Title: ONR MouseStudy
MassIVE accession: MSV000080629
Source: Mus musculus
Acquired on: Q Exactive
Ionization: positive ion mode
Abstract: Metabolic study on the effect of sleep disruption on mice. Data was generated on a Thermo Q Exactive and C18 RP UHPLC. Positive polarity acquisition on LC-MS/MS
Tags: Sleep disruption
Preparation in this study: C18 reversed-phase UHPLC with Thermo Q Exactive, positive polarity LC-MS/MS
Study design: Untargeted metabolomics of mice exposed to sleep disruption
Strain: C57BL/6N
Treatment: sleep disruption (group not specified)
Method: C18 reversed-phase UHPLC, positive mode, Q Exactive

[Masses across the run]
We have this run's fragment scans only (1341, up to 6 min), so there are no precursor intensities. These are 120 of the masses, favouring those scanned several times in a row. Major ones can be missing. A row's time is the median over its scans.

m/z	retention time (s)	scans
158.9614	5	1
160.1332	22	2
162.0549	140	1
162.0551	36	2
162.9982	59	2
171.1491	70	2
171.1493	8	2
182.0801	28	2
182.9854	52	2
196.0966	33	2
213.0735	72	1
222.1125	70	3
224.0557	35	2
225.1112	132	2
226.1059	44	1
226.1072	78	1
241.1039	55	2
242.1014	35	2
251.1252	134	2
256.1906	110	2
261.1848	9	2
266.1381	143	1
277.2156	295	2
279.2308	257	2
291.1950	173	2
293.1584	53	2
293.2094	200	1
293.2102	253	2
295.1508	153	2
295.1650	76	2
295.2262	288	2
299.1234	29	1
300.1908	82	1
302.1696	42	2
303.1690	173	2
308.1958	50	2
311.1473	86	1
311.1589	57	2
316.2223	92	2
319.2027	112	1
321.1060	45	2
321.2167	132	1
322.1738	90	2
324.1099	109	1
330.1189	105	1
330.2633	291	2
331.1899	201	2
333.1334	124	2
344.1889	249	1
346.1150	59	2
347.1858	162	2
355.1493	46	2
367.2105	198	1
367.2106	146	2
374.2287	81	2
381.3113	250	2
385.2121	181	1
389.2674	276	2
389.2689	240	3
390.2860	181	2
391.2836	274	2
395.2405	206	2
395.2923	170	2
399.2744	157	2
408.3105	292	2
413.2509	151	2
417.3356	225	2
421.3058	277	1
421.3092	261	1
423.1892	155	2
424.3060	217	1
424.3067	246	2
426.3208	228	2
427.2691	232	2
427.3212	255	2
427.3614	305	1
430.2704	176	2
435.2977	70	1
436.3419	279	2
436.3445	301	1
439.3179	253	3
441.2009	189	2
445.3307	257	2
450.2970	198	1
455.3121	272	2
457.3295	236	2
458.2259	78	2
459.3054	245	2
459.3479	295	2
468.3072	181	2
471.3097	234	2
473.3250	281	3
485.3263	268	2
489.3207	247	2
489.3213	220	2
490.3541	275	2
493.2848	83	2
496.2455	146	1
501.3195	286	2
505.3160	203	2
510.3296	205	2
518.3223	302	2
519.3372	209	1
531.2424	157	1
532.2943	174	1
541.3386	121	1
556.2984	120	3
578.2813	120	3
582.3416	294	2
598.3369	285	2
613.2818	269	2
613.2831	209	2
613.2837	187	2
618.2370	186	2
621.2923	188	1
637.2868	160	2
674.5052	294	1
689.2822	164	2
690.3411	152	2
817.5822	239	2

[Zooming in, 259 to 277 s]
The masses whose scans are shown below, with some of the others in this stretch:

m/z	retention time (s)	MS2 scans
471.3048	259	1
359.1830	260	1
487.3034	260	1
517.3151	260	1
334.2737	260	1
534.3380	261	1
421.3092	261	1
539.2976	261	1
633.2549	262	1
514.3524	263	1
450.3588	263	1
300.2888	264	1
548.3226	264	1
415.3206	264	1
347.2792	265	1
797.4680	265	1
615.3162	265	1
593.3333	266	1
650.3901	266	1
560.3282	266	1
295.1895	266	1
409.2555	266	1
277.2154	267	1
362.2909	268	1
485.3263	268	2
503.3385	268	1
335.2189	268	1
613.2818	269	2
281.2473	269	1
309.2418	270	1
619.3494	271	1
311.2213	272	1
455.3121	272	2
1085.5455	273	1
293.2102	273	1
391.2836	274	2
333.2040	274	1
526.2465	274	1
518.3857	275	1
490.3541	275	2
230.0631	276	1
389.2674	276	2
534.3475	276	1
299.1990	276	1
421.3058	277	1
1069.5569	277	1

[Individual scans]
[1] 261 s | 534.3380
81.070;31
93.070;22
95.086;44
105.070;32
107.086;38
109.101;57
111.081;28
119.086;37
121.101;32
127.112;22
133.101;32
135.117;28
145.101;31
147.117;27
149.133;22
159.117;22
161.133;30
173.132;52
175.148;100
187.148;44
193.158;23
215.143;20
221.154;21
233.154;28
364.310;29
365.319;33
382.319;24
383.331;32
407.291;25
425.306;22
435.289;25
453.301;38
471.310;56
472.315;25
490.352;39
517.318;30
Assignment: Tentative composition C30H48NO7+.
Peaks:
81.070 C6H9+
93.070 C7H9+
95.086 C7H11+
105.070 C8H9+
107.086 C8H11+
109.101 C8H13+
111.081 C7H11O+
119.086 C9H11+
127.112 C8H15O+
133.101 C10H13+
135.117 C10H15+
145.101 C11H13+
147.117 C11H15+
149.133 C11H17+
159.117 C12H15+
161.133 C12H17+
173.132 C13H17+
175.148 C13H19+
187.148 C14H19+
193.158 C13H21O+
215.143 C15H19O+
221.154 C14H21O2+
233.154 C15H21O2+
364.310 C27H40+•
365.319 C27H41+
383.331 C27H43O+
425.306 C28H41O3+
435.289 C29H39O3+
453.301 C29H41O4+
471.310 C29H43O5+ loss of CH5NO2
490.352 C29H48NO5+ loss of CO2
517.318 C30H45O7+ loss of NH3

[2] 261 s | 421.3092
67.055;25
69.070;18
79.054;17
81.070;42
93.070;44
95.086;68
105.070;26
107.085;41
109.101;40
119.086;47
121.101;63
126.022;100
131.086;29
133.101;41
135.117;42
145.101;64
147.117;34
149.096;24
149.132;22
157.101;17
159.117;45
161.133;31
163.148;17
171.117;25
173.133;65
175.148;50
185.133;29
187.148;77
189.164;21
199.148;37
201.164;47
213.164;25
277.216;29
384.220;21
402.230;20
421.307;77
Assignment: The ion is C29H41O2+.
Peaks:
67.055 C5H7+
69.070 C5H9+
79.054 C6H7+
81.070 C6H9+
93.070 C7H9+
95.086 C7H11+
105.070 C8H9+
107.085 C8H11+
109.101 C8H13+
119.086 C9H11+
131.086 C10H11+
133.101 C10H13+
135.117 C10H15+
145.101 C11H13+
147.117 C11H15+
149.096 C10H13O+
149.132 C11H17+
157.101 C12H13+
159.117 C12H15+
161.133 C12H17+
163.148 C12H19+
171.117 C13H15+
173.133 C13H17+
175.148 C13H19+
185.133 C14H17+
187.148 C14H19+
189.164 C14H21+
199.148 C15H19+
201.164 C15H21+
213.164 C16H21+
277.216 C18H29O2+
421.307 C29H41O2+ (precursor)

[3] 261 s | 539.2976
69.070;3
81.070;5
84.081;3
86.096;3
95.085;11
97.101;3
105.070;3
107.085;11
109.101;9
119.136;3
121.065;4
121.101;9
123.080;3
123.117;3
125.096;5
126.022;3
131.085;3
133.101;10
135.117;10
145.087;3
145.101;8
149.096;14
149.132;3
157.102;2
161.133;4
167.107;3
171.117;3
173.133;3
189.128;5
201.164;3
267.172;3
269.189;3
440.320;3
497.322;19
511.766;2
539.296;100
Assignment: Low-mass fragments fit 173.133 C13H17+, 171.117 C13H15+, 161.133 C12H17+, 157.102 C12H13+, 149.132 C11H17+, 145.101 C11H13+, 135.117 C10H15+, 133.101 C10H13+, 131.085 C10H11+, 123.117 C9H15+, 109.101 C8H13+, 107.085 C8H11+, 105.070 C8H9+, 97.101 C7H13+, 95.085 C7H11+, 86.096 C5H12N+, 84.081 C5H10N+, 81.070 C6H9+, 69.070 C5H9+. Formula: undetermined. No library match.

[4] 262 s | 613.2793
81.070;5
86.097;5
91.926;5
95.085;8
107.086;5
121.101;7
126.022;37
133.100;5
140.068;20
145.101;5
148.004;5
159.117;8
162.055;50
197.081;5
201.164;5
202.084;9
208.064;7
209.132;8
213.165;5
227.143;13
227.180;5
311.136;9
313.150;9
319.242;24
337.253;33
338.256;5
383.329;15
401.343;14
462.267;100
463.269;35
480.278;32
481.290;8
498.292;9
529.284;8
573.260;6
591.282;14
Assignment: Tentatively 3-Sulfocholyltaurine, CC(CCC(=O)NCCS(=O)(=O)O)C1CCC2C3C(O)CC4CC(OS(=O)(=O)O)CCC4(C)C3CC(O)C12C or a related isomer (C26H45NO10S2, [M+NH4]+). Class: Steroids and steroid derivatives.
Peaks:
81.070 C6H9+
86.097 C5H12N+
95.085 C7H11+
107.086 C8H11+
126.022 C2H8NO3S+
133.100 C10H13+
145.101 C11H13+
159.117 C12H15+
162.055 C9H8NO2+
197.081 C10H13O4+
201.164 C15H21+
208.064 C7H14NO4S+
213.165 C16H21+
227.143 C16H19O+
227.180 C17H23+
383.329 C22H43N2O3+
401.343 C24H49O2S+
462.267 C22H40NO9+
481.290 C25H41N2O7+
498.292 C23H48NO6S2+
529.284 C24H49O8S2+ loss of C2N2O2
Structure candidates for C26H45NO10S2 [M+NH4]+, most likely first:
3-Sulfocholyltaurine, CC(CCC(=O)NCCS(=O)(=O)O)C1CCC2C3C(O)CC4CC(OS(=O)(=O)O)CCC4(C)C3CC(O)C12C (13%)
CC(CCC(=O)NCCS(=O)(=O)O)C1CCC2C3C(OS(=O)(=O)O)CC4CC(O)CCC4(C)C3CC(O)C12C (7%)
CC(CCC(=O)NCCS(=O)(=O)O)C1CCC2C3C(O)CC4CC(O)CCC4(C)C3CC(OS(=O)(=O)O)C12C (in silico) (3%)
something else (77%)

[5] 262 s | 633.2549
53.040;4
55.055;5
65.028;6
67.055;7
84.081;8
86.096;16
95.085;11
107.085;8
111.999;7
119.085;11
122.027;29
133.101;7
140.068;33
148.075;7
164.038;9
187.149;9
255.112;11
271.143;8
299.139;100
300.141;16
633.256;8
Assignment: Tentative composition C33H37N4O9+.
Peaks:
53.040 C4H5+
55.055 C4H7+
67.055 C5H7+
84.081 C5H10N+
86.096 C5H12N+
95.085 C7H11+
107.085 C8H11+
119.085 C9H11+
133.101 C10H13+
140.068 C5H8N4O+•
148.075 C9H10NO+
187.149 C14H19+
255.112 C15H15N2O2+
271.143 C16H19N2O2+
299.139 C17H19N2O3+
633.256 C33H37N4O9+ (precursor)

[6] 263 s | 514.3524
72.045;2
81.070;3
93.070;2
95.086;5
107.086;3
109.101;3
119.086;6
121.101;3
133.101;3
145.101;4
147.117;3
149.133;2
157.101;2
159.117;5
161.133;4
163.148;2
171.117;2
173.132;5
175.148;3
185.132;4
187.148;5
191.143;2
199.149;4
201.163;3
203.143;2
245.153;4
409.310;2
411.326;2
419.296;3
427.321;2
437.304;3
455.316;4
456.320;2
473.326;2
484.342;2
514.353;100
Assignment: Tentative composition C31H48NO5+. This scan alone may not settle the call.
Peaks:
72.045 C3H6NO+
81.070 C6H9+
93.070 C7H9+
95.086 C7H11+
107.086 C8H11+
109.101 C8H13+
119.086 C9H11+
133.101 C10H13+
145.101 C11H13+
147.117 C11H15+
149.133 C11H17+
157.101 C12H13+
159.117 C12H15+
161.133 C12H17+
163.148 C12H19+
171.117 C13H15+
173.132 C13H17+
175.148 C13H19+
185.132 C14H17+
187.148 C14H19+
191.143 C13H19O+
199.149 C15H19+
201.163 C15H21+
203.143 C14H19O+
245.153 C16H21O2+
409.310 C28H41O2+
411.326 C28H43O2+
419.296 C29H39O2+
427.321 C28H43O3+ loss of C3H5NO2
437.304 C29H41O3+ loss of C2H7NO2
455.316 C29H43O4+ loss of C2H5NO
473.326 C29H45O5+ loss of C2H3N
484.342 C30H46NO4+ loss of CH2O
514.353 C31H48NO5+ (precursor)

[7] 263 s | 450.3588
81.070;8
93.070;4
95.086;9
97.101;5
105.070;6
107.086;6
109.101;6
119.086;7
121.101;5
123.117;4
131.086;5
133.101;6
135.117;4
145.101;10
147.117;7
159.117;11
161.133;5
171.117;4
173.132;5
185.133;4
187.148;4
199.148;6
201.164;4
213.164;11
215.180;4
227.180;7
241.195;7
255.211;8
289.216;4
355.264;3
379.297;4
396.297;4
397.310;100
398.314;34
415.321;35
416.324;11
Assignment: C27H48NO4+; most likely C27H44O4 as [M+NH4]+. No structure assigned. Class: Steroids and steroid derivatives.
Peaks:
81.070 C6H9+
93.070 C7H9+
95.086 C7H11+
97.101 C7H13+
105.070 C8H9+
107.086 C8H11+
109.101 C8H13+
119.086 C9H11+
131.086 C10H11+
133.101 C10H13+
135.117 C10H15+
145.101 C11H13+
147.117 C11H15+
159.117 C12H15+
161.133 C12H17+
171.117 C13H15+
173.132 C13H17+
199.148 C15H19+
201.164 C15H21+
213.164 C16H21+
215.180 C16H23+
227.180 C17H23+
241.195 C18H25+
397.310 C27H41O2+ loss of 2 H2O + NH3
415.321 C27H43O3+ loss of H2O + NH3
Structure candidates for C27H44O4 [M+NH4]+, most likely first:
3beta,7alpha-Dihydroxy-5-cholestenoate, CC(CCCC(C)C1CCC2C3C(O)C=C4CC(O)CCC4(C)C3CCC12C)C(=O)O (17%)
CC(CCCC(C)C1CCC2C3=CCC4CC(O)CCC4(C)C3CC(O)C21C)C(=O)O (in silico) (3%)
something else (80%)

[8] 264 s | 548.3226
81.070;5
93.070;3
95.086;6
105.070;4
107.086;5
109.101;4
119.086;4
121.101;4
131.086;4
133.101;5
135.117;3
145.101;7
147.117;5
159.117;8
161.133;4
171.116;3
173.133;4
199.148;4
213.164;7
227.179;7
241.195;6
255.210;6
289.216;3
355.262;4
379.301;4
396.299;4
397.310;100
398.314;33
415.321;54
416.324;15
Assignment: C27H50NO8S+; most likely C27H46O8S as [M+NH4]+. No structure assigned.

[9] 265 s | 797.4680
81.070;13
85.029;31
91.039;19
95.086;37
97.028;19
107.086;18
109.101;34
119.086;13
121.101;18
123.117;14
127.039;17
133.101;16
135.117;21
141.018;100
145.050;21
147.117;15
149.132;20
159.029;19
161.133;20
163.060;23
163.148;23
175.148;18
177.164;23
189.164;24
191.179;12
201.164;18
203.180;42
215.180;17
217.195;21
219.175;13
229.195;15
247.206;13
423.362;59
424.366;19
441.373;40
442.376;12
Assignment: Tentatively Soyasaponin III, CC1(C)CC(O)C2(C)CCC3(C)C(=CCC4C5(C)CCC(OC6OC(C(=O)O)C(O)C(O)C6OC6OC(CO)C(O)C(O)C6O)C(C)(CO)C5CCC43C)C2C1 or a related isomer (C42H68O14, [M+H]+).
Peaks:
81.070 C6H9+
85.029 C4H5O2+
91.039 C3H7O3+
95.086 C7H11+
97.028 C5H5O2+
107.086 C8H11+
109.101 C8H13+
119.086 C9H11+
123.117 C9H15+
127.039 C6H7O3+
133.101 C10H13+
135.117 C10H15+
141.018 C6H5O4+
145.050 C6H9O4+
147.117 C11H15+
149.132 C11H17+
159.029 C6H7O5+
161.133 C12H17+
163.060 C6H11O5+
163.148 C12H19+
175.148 C13H19+
177.164 C13H21+
189.164 C14H21+
191.179 C14H23+
201.164 C15H21+
203.180 C15H23+
215.180 C16H23+
217.195 C16H25+
219.175 C15H23O+
229.195 C17H25+
247.206 C17H27O+
423.362 C30H47O+
441.373 C30H49O2+
Structure candidates for C42H68O14 [M+H]+, most likely first:
Soyasaponin III, CC1(C)CC(O)C2(C)CCC3(C)C(=CCC4C5(C)CCC(OC6OC(C(=O)O)C(O)C(O)C6OC6OC(CO)C(O)C(O)C6O)C(C)(CO)C5CCC43C)C2C1 (29%)
something else (71%)

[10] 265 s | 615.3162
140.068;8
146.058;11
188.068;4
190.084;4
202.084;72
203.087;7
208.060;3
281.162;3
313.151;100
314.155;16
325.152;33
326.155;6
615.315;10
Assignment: Likely Urobilinogen, CCC1=C(C)C(Cc2[nH]c(Cc3[nH]c(CC4NC(=O)C(C)=C4CC)c(C)c3CCC(=O)O)c(CCC(=O)O)c2C)NC1=O (C33H44N4O6, [M+Na]+). Class: Tetrapyrroles and derivatives.
Peaks:
140.068 C5H11NNaO2+
146.058 C7H9NNaO+
615.315 C33H44N4NaO6+ (precursor)
Structure candidates for C33H44N4O6 [M+Na]+, most likely first:
Urobilinogen, CCC1=C(C)C(Cc2[nH]c(Cc3[nH]c(CC4NC(=O)C(C)=C4CC)c(C)c3CCC(=O)O)c(CCC(=O)O)c2C)NC1=O (73%)
CCC1=C(C)C(Cc2[nH]c(Cc3[nH]c(CC4NC(=O)C(CC)=C4C)c(C)c3CCC(=O)O)c(CCC(=O)O)c2C)NC1=O (8%)
something else (19%)

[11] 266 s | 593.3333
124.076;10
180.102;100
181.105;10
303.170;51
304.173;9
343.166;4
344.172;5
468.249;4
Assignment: Appears at about the same time as scan 10, and together they fit one molecule, C33H44N4O6, as [M+Na]+ there and [M+H]+ here. Tentatively Urobilinogen, CCC1=C(C)C(Cc2[nH]c(Cc3[nH]c(CC4NC(=O)C(C)=C4CC)c(C)c3CCC(=O)O)c(CCC(=O)O)c2C)NC1=O (C33H44N4O6, [M+H]+). Class: Tetrapyrroles and derivatives.
Peaks:
124.076 C7H10NO+
180.102 C10H14NO2+
303.170 C17H23N2O3+
Structure candidates for C33H44N4O6 [M+H]+, most likely first:
Urobilinogen, CCC1=C(C)C(Cc2[nH]c(Cc3[nH]c(CC4NC(=O)C(C)=C4CC)c(C)c3CCC(=O)O)c(CCC(=O)O)c2C)NC1=O (65%)
CCC1=C(C)C(Cc2[nH]c(Cc3[nH]c(CC4NC(=O)C(CC)=C4C)c(C)c3CCC(=O)O)c(CCC(=O)O)c2C)NC1=O (6%)
something else (29%)

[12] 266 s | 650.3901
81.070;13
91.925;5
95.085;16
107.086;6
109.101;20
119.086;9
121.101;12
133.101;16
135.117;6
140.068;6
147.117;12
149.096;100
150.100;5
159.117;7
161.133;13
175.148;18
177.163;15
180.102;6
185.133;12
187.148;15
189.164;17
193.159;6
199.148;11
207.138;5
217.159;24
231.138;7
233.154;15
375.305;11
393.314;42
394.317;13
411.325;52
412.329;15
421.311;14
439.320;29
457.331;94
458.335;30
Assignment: C35H56NO10+; most likely C35H52O10 as [M+NH4]+. No structure assigned.
Peaks:
81.070 C6H9+
95.085 C7H11+
107.086 C8H11+
109.101 C8H13+
119.086 C9H11+
133.101 C10H13+
135.117 C10H15+
147.117 C11H15+
149.096 C10H13O+
159.117 C12H15+
161.133 C12H17+
175.148 C13H19+
177.163 C13H21+
180.102 C10H14NO2+
185.133 C14H17+
187.148 C14H19+
189.164 C14H21+
193.159 C13H21O+
199.148 C15H19+
207.138 C13H19O2+
217.159 C15H21O+
231.138 C15H19O2+
233.154 C15H21O2+
375.305 C28H39+
393.314 C28H41O+
411.325 C28H43O2+
421.311 C29H41O2+
439.320 C29H43O3+
457.331 C29H45O4+

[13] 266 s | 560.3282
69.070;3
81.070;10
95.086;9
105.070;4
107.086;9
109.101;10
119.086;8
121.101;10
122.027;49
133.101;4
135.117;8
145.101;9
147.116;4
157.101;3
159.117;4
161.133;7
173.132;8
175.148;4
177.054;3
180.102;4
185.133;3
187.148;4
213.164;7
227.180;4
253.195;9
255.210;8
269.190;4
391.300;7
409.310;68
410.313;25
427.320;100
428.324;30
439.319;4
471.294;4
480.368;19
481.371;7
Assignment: Tentative composition C28H50NO8S+.

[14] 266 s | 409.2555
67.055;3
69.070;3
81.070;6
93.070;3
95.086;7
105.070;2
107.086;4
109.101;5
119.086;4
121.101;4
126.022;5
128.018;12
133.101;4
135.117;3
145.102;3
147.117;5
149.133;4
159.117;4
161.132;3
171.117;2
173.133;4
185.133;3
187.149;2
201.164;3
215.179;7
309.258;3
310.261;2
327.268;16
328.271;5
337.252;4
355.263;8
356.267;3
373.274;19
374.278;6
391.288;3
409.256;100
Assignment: Tentative composition C21H38NaO6+. This ion alone may not settle the call.

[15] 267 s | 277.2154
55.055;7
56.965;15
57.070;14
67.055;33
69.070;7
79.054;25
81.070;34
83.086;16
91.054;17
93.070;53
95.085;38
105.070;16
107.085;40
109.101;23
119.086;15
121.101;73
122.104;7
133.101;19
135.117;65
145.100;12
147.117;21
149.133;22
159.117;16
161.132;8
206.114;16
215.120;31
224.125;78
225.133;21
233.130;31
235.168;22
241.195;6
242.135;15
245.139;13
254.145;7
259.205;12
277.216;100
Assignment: The ion is C18H29O2+. Class: Fatty Acyls.
Peaks:
55.055 C4H7+
57.070 C4H9+
67.055 C5H7+
69.070 C5H9+
79.054 C6H7+
81.070 C6H9+
83.086 C6H11+
91.054 C7H7+
93.070 C7H9+
95.085 C7H11+
105.070 C8H9+
107.085 C8H11+
109.101 C8H13+
119.086 C9H11+
133.101 C10H13+
135.117 C10H15+
145.100 C11H13+
147.117 C11H15+
149.133 C11H17+
159.117 C12H15+
161.132 C12H17+
235.168 C15H23O2+ loss of C3H6
241.195 C18H25+ loss of 2 H2O
259.205 C18H27O+ loss of H2O
277.216 C18H29O2+ (precursor)

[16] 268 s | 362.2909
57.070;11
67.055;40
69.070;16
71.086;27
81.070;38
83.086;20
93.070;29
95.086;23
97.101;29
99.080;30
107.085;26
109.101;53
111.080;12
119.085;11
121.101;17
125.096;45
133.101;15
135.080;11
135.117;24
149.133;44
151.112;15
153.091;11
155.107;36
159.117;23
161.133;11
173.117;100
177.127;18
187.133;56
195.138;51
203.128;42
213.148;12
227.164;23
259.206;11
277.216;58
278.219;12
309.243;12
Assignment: C19H40NO5+; most likely C19H36O5 as [M+NH4]+. No structure assigned. Class: Fatty Acyls.
Peaks:
57.070 C4H9+
67.055 C5H7+
69.070 C5H9+
71.086 C5H11+
81.070 C6H9+
83.086 C6H11+
93.070 C7H9+
95.086 C7H11+
97.101 C7H13+
99.080 C6H11O+
107.085 C8H11+
109.101 C8H13+
111.080 C7H11O+
119.085 C9H11+
125.096 C8H13O+
133.101 C10H13+
135.080 C9H11O+
135.117 C10H15+
149.133 C11H17+
151.112 C10H15O+
153.091 C9H13O2+
155.107 C9H15O2+
159.117 C12H15+
161.133 C12H17+
173.117 C9H17O3+
177.127 C12H17O+
187.133 C10H19O3+
195.138 C12H19O2+
203.128 C10H19O4+
259.206 C18H27O+
277.216 C18H29O2+
309.243 C19H33O3+ loss of 2 H2O + NH3

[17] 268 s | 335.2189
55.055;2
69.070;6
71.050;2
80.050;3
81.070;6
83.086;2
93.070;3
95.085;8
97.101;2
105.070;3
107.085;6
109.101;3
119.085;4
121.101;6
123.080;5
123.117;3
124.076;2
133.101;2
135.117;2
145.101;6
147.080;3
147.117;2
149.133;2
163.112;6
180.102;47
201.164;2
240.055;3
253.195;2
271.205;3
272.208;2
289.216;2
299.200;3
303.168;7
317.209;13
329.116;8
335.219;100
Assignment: Neutral losses: H2O to 317.209. Low-mass fragments fit 149.133 C11H17+, 123.117 C9H15+, 119.085 C9H11+, 109.101 C8H13+, 107.085 C8H11+, 105.070 C8H9+, 95.085 C7H11+, 93.070 C7H9+, 81.070 C6H9+, 80.050 C5H6N+, 69.070 C5H9+. Ranked ion formulas (unconfirmed): C15H31N2O6+, score 0.24. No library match.

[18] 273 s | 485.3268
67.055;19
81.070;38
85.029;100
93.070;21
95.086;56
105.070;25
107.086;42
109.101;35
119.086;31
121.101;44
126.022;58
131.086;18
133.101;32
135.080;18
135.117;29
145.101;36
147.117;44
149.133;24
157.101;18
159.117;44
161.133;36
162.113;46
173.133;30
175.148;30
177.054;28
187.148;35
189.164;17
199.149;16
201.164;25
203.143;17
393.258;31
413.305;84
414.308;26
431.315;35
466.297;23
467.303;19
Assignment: The ion is C30H45O5+. This scan alone may not settle the call.
Peaks:
67.055 C5H7+
81.070 C6H9+
85.029 C4H5O2+
93.070 C7H9+
95.086 C7H11+
105.070 C8H9+
107.086 C8H11+
109.101 C8H13+
119.086 C9H11+
131.086 C10H11+
133.101 C10H13+
135.080 C9H11O+
135.117 C10H15+
145.101 C11H13+
147.117 C11H15+
149.133 C11H17+
157.101 C12H13+
159.117 C12H15+
161.133 C12H17+
173.133 C13H17+
175.148 C13H19+
177.054 C10H9O3+
187.148 C14H19+
189.164 C14H21+
199.149 C15H19+
201.164 C15H21+
203.143 C14H19O+
413.305 C27H41O3+ loss of C3H4O2
431.315 C27H43O4+ loss of C3H2O

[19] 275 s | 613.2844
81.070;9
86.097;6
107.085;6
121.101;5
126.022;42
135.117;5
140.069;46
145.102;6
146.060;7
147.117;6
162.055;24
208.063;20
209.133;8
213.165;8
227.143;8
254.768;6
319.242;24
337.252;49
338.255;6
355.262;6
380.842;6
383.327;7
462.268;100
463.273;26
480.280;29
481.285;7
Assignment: Tentatively 3-Sulfocholyltaurine, CC(CCC(=O)NCCS(=O)(=O)O)C1CCC2C3C(O)CC4CC(OS(=O)(=O)O)CCC4(C)C3CC(O)C12C or a related isomer (C26H45NO10S2, [M+NH4]+). This scan alone may not settle the call.
Peaks:
81.070 C6H9+
86.097 C5H12N+
107.085 C8H11+
126.022 C2H8NO3S+
135.117 C10H15+
145.102 C11H13+
146.060 C9H8NO+
147.117 C11H15+
162.055 C9H8NO2+
208.063 C7H14NO4S+
213.165 C16H21+
227.143 C16H19O+
355.262 C24H35O2+
383.327 C22H43N2O3+
Structure candidates for C26H45NO10S2 [M+NH4]+, most likely first:
3-Sulfocholyltaurine, CC(CCC(=O)NCCS(=O)(=O)O)C1CCC2C3C(O)CC4CC(OS(=O)(=O)O)CCC4(C)C3CC(O)C12C (22%)
CC(CCC(=O)NCCS(=O)(=O)O)C1CCC2C3C(OS(=O)(=O)O)CC4CC(O)CCC4(C)C3CC(O)C12C (11%)
something else (67%)

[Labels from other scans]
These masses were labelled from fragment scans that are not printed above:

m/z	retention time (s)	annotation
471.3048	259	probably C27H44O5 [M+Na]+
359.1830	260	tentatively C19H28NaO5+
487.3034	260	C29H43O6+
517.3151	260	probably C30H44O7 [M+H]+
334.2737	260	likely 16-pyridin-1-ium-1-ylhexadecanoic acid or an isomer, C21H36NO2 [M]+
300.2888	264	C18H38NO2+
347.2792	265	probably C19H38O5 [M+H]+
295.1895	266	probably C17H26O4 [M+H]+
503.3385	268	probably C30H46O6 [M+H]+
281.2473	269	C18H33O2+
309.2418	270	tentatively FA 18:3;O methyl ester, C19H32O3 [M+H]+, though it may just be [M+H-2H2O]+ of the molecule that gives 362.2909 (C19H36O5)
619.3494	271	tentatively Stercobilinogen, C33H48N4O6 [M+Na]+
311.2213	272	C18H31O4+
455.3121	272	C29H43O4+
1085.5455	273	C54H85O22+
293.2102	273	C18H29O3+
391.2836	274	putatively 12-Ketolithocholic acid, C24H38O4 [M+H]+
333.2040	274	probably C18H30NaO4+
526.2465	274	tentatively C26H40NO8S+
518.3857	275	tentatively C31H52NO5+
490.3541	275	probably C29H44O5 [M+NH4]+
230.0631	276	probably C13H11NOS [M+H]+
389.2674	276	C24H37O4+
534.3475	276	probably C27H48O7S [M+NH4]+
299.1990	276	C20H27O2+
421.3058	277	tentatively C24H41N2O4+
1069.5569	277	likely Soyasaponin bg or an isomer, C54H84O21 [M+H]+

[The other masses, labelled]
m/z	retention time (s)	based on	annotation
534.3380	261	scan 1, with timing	probably [M+NH4]+ of the molecule that gives 517.3151 (C30H44O7)
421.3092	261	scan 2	C29H41O2+
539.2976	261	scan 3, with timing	probably [M+Na]+ of the molecule that gives 517.3151 (C30H44O7)
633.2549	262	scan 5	tentatively C33H37N4O9+
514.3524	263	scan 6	tentatively C31H48NO5+
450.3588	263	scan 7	probably C27H44O4 [M+NH4]+
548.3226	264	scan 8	probably C27H46O8S [M+NH4]+
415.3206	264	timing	probably [M+H-H2O]+ of the molecule that gives 450.3588 (C27H44O4)
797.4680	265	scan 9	tentatively Soyasaponin III or an isomer, C42H68O14 [M+H]+
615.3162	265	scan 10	likely Urobilinogen, C33H44N4O6 [M+Na]+
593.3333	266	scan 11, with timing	probably [M+H]+ of the molecule that gives 615.3162 (likely Urobilinogen)
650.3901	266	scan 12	probably C35H52O10 [M+NH4]+
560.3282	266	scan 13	tentatively C28H50NO8S+
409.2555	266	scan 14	tentatively C21H38NaO6+
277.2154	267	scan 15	C18H29O2+
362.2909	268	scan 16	probably C19H36O5 [M+NH4]+
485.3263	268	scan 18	probably C30H45O5+
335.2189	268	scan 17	unlabelled
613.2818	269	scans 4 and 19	tentatively 3-Sulfocholyltaurine or an isomer, C26H45NO10S2 [M+NH4]+

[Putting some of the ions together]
- At 260 s, 3 masses probably come from one molecule, C30H44O7: 517.3151 [M+H]+, 539.2976 [M+Na]+ and 534.3380 [M+NH4]+.
- At 263 s, 2 masses probably come from one molecule, C27H44O4: 450.3588 [M+NH4]+ and 415.3206 [M+H-H2O]+.
- At 265 s, 2 masses probably come from one molecule, likely Urobilinogen (C33H44N4O6): 615.3162 [M+Na]+ and 593.3333 [M+H]+.